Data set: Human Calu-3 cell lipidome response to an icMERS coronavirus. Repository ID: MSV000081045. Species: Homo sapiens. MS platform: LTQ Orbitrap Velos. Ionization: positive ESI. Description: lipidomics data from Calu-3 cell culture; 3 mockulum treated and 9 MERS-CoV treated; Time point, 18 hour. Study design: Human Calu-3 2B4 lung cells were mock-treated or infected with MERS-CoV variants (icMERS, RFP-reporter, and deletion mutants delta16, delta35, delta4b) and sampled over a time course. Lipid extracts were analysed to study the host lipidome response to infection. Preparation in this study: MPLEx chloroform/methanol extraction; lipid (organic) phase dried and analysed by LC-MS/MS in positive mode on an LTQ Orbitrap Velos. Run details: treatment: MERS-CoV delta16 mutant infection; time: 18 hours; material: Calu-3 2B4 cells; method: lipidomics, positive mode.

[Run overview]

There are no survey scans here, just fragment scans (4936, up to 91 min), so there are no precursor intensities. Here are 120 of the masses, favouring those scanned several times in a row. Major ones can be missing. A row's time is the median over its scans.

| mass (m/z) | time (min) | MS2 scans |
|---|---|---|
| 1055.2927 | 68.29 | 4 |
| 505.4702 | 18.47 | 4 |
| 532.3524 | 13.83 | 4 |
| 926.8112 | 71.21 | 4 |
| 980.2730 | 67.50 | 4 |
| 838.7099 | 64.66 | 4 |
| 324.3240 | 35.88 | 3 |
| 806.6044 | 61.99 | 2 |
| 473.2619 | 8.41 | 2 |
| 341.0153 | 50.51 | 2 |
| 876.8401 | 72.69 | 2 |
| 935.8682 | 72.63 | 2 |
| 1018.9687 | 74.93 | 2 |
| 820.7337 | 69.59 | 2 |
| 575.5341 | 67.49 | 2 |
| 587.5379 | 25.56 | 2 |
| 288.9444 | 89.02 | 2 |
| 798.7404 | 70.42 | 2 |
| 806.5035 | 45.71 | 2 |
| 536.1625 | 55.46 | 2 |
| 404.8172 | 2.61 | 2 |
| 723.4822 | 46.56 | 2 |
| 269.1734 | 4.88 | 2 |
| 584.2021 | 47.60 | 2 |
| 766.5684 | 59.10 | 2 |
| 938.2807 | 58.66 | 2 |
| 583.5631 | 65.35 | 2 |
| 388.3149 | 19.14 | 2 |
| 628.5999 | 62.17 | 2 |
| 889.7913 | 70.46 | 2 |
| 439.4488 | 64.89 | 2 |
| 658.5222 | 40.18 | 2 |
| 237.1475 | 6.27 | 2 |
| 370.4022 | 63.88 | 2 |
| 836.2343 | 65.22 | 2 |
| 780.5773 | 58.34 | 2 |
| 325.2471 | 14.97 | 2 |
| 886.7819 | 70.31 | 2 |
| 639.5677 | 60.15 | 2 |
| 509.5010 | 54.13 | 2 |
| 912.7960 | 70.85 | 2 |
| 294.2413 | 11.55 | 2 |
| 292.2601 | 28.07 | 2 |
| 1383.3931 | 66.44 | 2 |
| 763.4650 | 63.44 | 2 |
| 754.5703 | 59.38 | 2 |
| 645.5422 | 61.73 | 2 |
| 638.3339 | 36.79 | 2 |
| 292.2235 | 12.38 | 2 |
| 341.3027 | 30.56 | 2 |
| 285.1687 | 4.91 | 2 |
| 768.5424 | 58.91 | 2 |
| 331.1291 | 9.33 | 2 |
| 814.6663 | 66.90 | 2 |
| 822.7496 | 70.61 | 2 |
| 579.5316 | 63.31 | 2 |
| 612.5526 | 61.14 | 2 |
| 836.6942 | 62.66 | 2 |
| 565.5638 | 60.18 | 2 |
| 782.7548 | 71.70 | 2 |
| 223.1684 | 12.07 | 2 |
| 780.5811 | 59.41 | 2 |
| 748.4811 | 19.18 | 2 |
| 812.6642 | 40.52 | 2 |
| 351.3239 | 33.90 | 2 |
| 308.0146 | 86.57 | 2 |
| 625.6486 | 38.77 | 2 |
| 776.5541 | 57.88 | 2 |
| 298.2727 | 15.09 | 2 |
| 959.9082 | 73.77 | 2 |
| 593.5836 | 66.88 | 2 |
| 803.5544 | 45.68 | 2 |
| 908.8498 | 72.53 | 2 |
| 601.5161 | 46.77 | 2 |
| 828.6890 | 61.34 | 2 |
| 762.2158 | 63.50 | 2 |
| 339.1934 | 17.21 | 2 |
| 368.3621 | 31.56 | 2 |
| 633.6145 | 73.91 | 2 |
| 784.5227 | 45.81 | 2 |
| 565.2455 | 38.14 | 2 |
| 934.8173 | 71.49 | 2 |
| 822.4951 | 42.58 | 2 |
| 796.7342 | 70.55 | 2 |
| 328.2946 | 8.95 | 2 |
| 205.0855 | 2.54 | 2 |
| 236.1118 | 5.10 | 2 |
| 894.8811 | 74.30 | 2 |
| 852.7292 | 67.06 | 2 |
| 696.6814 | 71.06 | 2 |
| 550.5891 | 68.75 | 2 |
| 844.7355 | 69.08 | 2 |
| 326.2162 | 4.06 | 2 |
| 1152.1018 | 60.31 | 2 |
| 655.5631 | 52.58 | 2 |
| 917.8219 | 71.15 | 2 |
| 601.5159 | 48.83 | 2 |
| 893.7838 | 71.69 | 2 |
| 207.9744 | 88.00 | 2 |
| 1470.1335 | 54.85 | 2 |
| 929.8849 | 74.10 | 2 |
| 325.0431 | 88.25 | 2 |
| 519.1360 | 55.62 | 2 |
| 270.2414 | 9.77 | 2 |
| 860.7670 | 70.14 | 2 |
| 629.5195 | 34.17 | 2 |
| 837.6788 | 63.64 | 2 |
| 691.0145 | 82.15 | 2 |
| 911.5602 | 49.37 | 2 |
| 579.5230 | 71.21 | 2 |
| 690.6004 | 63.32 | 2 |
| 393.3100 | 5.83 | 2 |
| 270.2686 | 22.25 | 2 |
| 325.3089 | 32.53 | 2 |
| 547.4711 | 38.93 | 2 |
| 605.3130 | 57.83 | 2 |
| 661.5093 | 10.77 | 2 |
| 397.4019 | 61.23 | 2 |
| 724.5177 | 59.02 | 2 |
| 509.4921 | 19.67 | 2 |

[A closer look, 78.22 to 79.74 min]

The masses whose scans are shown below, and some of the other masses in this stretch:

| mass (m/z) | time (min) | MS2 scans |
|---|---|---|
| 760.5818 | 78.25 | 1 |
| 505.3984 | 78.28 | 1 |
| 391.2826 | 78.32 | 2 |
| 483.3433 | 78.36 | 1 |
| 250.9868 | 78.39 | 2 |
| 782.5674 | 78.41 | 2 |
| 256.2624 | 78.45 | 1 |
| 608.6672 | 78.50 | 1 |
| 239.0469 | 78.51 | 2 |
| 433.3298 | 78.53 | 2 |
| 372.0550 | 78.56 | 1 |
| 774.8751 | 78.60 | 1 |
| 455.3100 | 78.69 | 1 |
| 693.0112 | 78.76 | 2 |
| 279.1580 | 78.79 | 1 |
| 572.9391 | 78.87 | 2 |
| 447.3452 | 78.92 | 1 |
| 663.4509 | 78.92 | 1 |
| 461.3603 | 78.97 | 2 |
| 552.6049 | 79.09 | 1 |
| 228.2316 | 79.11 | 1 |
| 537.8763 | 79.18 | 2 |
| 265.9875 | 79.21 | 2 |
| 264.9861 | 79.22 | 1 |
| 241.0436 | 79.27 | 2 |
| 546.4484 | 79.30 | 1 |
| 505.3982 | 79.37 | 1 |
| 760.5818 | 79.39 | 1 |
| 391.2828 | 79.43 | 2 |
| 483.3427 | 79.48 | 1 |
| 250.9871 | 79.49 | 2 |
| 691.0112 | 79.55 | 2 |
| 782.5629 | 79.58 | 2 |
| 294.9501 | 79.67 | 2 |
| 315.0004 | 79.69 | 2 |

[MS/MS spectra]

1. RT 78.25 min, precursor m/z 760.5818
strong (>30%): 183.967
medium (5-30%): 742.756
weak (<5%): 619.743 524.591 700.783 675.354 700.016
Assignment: Ion formula probably C42H83NO8P+. This scan alone may not settle the call.

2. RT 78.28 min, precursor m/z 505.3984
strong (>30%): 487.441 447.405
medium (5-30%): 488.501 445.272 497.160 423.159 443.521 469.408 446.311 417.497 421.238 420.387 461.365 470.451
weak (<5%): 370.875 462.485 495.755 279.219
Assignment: Ion formula probably C30H53N2O4+. This scan alone may not settle the call. Some main peaks are unassigned, so the spectrum may be mixed.

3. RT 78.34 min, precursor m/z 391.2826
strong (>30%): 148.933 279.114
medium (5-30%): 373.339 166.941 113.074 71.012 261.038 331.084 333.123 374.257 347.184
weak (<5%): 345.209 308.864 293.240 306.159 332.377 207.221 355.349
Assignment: Ion formula probably C24H39O4+. This scan alone may not settle the call. Some main peaks are unassigned, so the spectrum may be mixed.

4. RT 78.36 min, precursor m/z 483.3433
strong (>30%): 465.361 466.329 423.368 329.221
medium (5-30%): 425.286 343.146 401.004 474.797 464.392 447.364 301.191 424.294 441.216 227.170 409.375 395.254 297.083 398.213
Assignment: Ion formula probably C29H48NaO4+. This scan alone may not settle the call.

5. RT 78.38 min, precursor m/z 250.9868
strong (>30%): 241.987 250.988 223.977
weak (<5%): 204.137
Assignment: Reads as inorganic or metal-containing ion.

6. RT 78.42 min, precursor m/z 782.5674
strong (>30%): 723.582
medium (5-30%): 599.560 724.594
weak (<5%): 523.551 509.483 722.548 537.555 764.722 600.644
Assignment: Ion formula probably C44H81NO8P+.

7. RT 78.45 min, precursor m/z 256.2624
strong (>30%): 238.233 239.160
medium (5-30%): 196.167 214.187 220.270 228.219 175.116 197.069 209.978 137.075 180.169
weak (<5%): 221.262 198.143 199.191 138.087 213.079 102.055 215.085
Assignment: Ion formula probably C16H34NO+. Some main peaks are unassigned, so the spectrum may be mixed.

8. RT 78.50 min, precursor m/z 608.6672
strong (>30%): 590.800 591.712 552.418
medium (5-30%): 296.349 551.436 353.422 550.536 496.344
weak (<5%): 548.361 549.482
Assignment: Reads as inorganic or metal-containing ion. This scan alone may not settle the call.

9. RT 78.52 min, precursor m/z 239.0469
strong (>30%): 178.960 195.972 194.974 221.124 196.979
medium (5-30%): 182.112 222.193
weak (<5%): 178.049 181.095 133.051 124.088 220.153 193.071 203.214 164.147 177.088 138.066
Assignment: Reads as inorganic or metal-containing ion.

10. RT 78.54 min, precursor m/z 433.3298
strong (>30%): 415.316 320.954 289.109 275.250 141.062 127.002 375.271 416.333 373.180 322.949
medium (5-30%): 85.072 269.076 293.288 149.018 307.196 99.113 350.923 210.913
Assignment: Ion formula probably C27H45O4+. This scan alone may not settle the call. Some main peaks are unassigned, so the spectrum may be mixed.

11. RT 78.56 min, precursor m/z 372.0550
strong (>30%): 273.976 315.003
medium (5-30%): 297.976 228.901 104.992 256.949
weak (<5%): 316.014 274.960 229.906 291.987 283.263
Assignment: Reads as inorganic or metal-containing ion.

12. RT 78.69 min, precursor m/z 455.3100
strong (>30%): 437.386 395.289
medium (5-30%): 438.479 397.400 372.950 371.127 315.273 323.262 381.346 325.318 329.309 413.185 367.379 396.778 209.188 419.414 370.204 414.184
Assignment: Ion formula probably C27H44NaO4+. Another ion of the same compound would help confirm this.

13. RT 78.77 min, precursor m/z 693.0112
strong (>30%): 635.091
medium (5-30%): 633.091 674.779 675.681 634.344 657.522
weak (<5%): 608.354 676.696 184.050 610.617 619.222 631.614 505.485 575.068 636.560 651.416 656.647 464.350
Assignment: Reads as inorganic or metal-containing ion. This scan alone may not settle the call.

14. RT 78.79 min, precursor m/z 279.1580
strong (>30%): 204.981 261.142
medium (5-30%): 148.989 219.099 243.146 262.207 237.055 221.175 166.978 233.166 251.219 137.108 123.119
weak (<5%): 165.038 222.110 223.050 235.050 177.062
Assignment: The ion is C16H23O4+. This scan alone may not settle the call. Some main peaks are unassigned, so the spectrum may be mixed.

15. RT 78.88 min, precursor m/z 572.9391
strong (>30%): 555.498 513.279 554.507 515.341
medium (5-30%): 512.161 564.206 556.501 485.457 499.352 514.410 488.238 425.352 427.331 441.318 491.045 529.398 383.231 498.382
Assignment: Reads as inorganic or metal-containing ion. This scan alone may not settle the call.

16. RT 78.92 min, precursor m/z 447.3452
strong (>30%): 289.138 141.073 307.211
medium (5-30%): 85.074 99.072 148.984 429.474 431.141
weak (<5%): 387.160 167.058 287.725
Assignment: Ion formula probably C28H47O4+. This scan alone may not settle the call. Some main peaks are unassigned, so the spectrum may be mixed.

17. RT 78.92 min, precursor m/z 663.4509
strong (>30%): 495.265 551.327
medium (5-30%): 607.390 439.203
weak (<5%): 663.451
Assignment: [M+H]+ of C42H63O4P; best candidate, uncertain: Tris(2,4-di-tert-butylphenyl)phosphate, CC(C)(C)c1ccc(OP(=O)(Oc2ccc(C(C)(C)C)cc2C(C)(C)C)Oc2ccc(C(C)(C)C)cc2C(C)(C)C)c(C(C)(C)C)c1.
Peak formulas, by exact mass:
439.203 C26H32O4P+
495.265 C30H40O4P+
551.327 C34H48O4P+
607.390 C38H56O4P+ (loss of C4H8)
663.451 C42H64O4P+ (precursor)
Chance of each structure for C42H63O4P [M+H]+:
Tris(2,4-di-tert-butylphenyl)phosphate, CC(C)(C)c1ccc(OP(=O)(Oc2ccc(C(C)(C)C)cc2C(C)(C)C)Oc2ccc(C(C)(C)C)cc2C(C)(C)C)c(C(C)(C)C)c1 0.54
tris(3,5-ditert-butylphenyl) phosphate, CC(C)(C)c1cc(OP(=O)(Oc2cc(C(C)(C)C)cc(C(C)(C)C)c2)Oc2cc(C(C)(C)C)cc(C(C)(C)C)c2)cc(C(C)(C)C)c1 0.04
something else 0.42

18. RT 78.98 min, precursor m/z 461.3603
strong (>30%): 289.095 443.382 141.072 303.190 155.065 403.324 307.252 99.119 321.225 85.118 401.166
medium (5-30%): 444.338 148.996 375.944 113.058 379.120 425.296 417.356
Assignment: Ion formula probably C29H49O4+. This scan alone may not settle the call. Some main peaks are unassigned, so the spectrum may be mixed.

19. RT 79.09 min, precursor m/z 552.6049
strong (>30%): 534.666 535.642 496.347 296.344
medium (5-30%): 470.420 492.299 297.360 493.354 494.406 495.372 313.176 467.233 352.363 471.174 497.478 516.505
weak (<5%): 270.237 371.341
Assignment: Ion formula probably C37H78NO+. This scan alone may not settle the call.

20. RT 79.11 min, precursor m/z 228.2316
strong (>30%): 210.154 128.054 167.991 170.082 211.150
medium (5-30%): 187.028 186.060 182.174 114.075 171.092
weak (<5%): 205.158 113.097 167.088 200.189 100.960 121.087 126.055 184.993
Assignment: Ion formula probably C14H30NO+. This scan alone may not settle the call. Some main peaks are unassigned, so the spectrum may be mixed.

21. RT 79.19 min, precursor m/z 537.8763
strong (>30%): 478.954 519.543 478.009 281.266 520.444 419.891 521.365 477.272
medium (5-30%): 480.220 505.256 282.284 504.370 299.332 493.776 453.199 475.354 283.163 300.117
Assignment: Reads as inorganic or metal-containing ion. This scan alone may not settle the call.

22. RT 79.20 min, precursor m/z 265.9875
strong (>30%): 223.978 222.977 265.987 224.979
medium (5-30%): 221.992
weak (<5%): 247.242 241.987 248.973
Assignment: Reads as inorganic or metal-containing ion.

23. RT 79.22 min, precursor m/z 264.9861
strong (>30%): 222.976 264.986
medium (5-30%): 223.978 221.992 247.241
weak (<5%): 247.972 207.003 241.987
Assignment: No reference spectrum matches. Ranked ion formulas (unconfirmed): C4H11O9P2+ 0.12. Mass differences fit C2H2O to 222.976.

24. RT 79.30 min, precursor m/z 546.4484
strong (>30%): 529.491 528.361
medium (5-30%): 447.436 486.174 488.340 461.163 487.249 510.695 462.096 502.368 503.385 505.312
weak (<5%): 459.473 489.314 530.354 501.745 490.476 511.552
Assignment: Ion formula probably C34H60NO4+. This scan alone may not settle the call. Some main peaks are unassigned, so the spectrum may be mixed.

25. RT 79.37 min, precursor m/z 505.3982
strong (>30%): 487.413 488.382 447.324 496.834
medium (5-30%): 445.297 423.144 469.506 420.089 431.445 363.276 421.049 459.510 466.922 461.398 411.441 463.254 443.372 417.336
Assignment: Ion formula probably C30H53N2O4+. This scan alone may not settle the call.

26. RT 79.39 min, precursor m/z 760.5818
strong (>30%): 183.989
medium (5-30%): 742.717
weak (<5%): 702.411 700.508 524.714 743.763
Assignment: The ion is C42H83NO8P+. This scan alone may not settle the call.

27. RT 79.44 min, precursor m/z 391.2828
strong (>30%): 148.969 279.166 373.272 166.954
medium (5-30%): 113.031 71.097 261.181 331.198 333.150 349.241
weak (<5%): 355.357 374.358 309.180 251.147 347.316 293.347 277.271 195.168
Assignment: Ion formula probably C24H39O4+. Some main peaks are unassigned, so the spectrum may be mixed.

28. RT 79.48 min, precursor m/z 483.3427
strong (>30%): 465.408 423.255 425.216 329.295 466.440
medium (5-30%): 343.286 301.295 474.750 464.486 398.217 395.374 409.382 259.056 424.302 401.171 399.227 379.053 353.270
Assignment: Ion formula probably C29H48NaO4+. This scan alone may not settle the call.

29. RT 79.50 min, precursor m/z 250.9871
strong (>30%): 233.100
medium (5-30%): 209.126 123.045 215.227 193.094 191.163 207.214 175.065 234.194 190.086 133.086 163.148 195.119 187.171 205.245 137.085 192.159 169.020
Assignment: Reads as inorganic or metal-containing ion. This scan alone may not settle the call.

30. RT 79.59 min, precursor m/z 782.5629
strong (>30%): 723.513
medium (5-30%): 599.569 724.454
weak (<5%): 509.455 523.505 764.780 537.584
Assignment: The ion is C42H82NNaO8P+. This scan alone may not settle the call.

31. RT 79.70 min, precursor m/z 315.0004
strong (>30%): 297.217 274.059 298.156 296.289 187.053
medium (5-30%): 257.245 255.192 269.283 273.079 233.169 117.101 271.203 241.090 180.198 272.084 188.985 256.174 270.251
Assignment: Reads as inorganic or metal-containing ion. This scan alone may not settle the call.

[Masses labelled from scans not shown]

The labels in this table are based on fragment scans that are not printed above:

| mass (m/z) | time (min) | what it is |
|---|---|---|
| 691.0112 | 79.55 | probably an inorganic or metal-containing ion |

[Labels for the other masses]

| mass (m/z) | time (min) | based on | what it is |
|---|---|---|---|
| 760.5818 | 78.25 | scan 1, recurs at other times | tentatively C42H83NO8P+ (perhaps background, or a peak's tail) |
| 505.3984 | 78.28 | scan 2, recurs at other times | tentatively C30H53N2O4+ (the spectrum may be mixed) (perhaps background, or a peak's tail) |
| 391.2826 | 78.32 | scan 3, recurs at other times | tentatively C24H39O4+ (the spectrum may be mixed) (perhaps background, or a peak's tail) |
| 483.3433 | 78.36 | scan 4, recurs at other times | tentatively C29H48NaO4+ (perhaps background, or a peak's tail) |
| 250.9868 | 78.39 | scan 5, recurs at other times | probably an inorganic or metal-containing ion (perhaps background, or a peak's tail) |
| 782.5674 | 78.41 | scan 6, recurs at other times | tentatively C44H81NO8P+ (perhaps background, or a peak's tail) |
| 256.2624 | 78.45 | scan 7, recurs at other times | tentatively C16H34NO+ (the spectrum may be mixed) (perhaps background, or a peak's tail) |
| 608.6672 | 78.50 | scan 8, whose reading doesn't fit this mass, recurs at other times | unlabelled (perhaps background, or a peak's tail) |
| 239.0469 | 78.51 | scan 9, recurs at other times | probably an inorganic or metal-containing ion (perhaps background, or a peak's tail) |
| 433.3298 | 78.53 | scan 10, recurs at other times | tentatively C27H45O4+ (the spectrum may be mixed) (perhaps background, or a peak's tail) |
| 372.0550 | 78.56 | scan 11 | probably an inorganic or metal-containing ion |
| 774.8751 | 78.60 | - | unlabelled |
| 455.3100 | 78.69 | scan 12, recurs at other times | tentatively C27H44NaO4+ (perhaps background, or a peak's tail) |
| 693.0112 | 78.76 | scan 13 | probably an inorganic or metal-containing ion |
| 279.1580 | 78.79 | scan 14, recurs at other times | probably C16H23O4+ (the spectrum may be mixed) (perhaps background, or a peak's tail) |
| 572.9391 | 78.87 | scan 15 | probably an inorganic or metal-containing ion |
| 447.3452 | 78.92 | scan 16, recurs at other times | tentatively C28H47O4+ (the spectrum may be mixed) (perhaps background, or a peak's tail) |
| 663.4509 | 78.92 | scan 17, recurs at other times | tentatively Tris(2,4-di-tert-butylphenyl)phosphate, C42H63O4P [M+H]+, usually a lab contaminant (perhaps background, or a peak's tail) |
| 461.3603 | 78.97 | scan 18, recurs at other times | tentatively C29H49O4+ (the spectrum may be mixed) (perhaps background, or a peak's tail) |
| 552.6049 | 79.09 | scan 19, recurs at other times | tentatively C37H78NO+ (perhaps background, or a peak's tail) |
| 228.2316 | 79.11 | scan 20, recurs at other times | tentatively C14H30NO+ (the spectrum may be mixed) (perhaps background, or a peak's tail) |
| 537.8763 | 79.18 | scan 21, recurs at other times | probably an inorganic or metal-containing ion (perhaps background, or a peak's tail) |
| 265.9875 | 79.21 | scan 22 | probably an inorganic or metal-containing ion |
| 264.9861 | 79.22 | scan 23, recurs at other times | unlabelled (perhaps background, or a peak's tail) |
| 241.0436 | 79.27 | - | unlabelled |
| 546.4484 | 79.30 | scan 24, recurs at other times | tentatively C34H60NO4+ (the spectrum may be mixed) (perhaps background, or a peak's tail) |
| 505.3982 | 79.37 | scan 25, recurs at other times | tentatively C30H53N2O4+ (perhaps background, or a peak's tail) |
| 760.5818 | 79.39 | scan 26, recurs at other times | probably C42H83NO8P+ (perhaps background, or a peak's tail) |
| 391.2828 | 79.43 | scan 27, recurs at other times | tentatively C24H39O4+ (the spectrum may be mixed) (perhaps background, or a peak's tail) |
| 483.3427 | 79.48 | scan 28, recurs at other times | tentatively C29H48NaO4+ (perhaps background, or a peak's tail) |
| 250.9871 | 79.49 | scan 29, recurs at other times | probably an inorganic or metal-containing ion (perhaps background, or a peak's tail) |
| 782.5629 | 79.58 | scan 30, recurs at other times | probably C42H82NNaO8P+ (perhaps background, or a peak's tail) |
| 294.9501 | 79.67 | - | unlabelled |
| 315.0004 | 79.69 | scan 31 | probably an inorganic or metal-containing ion |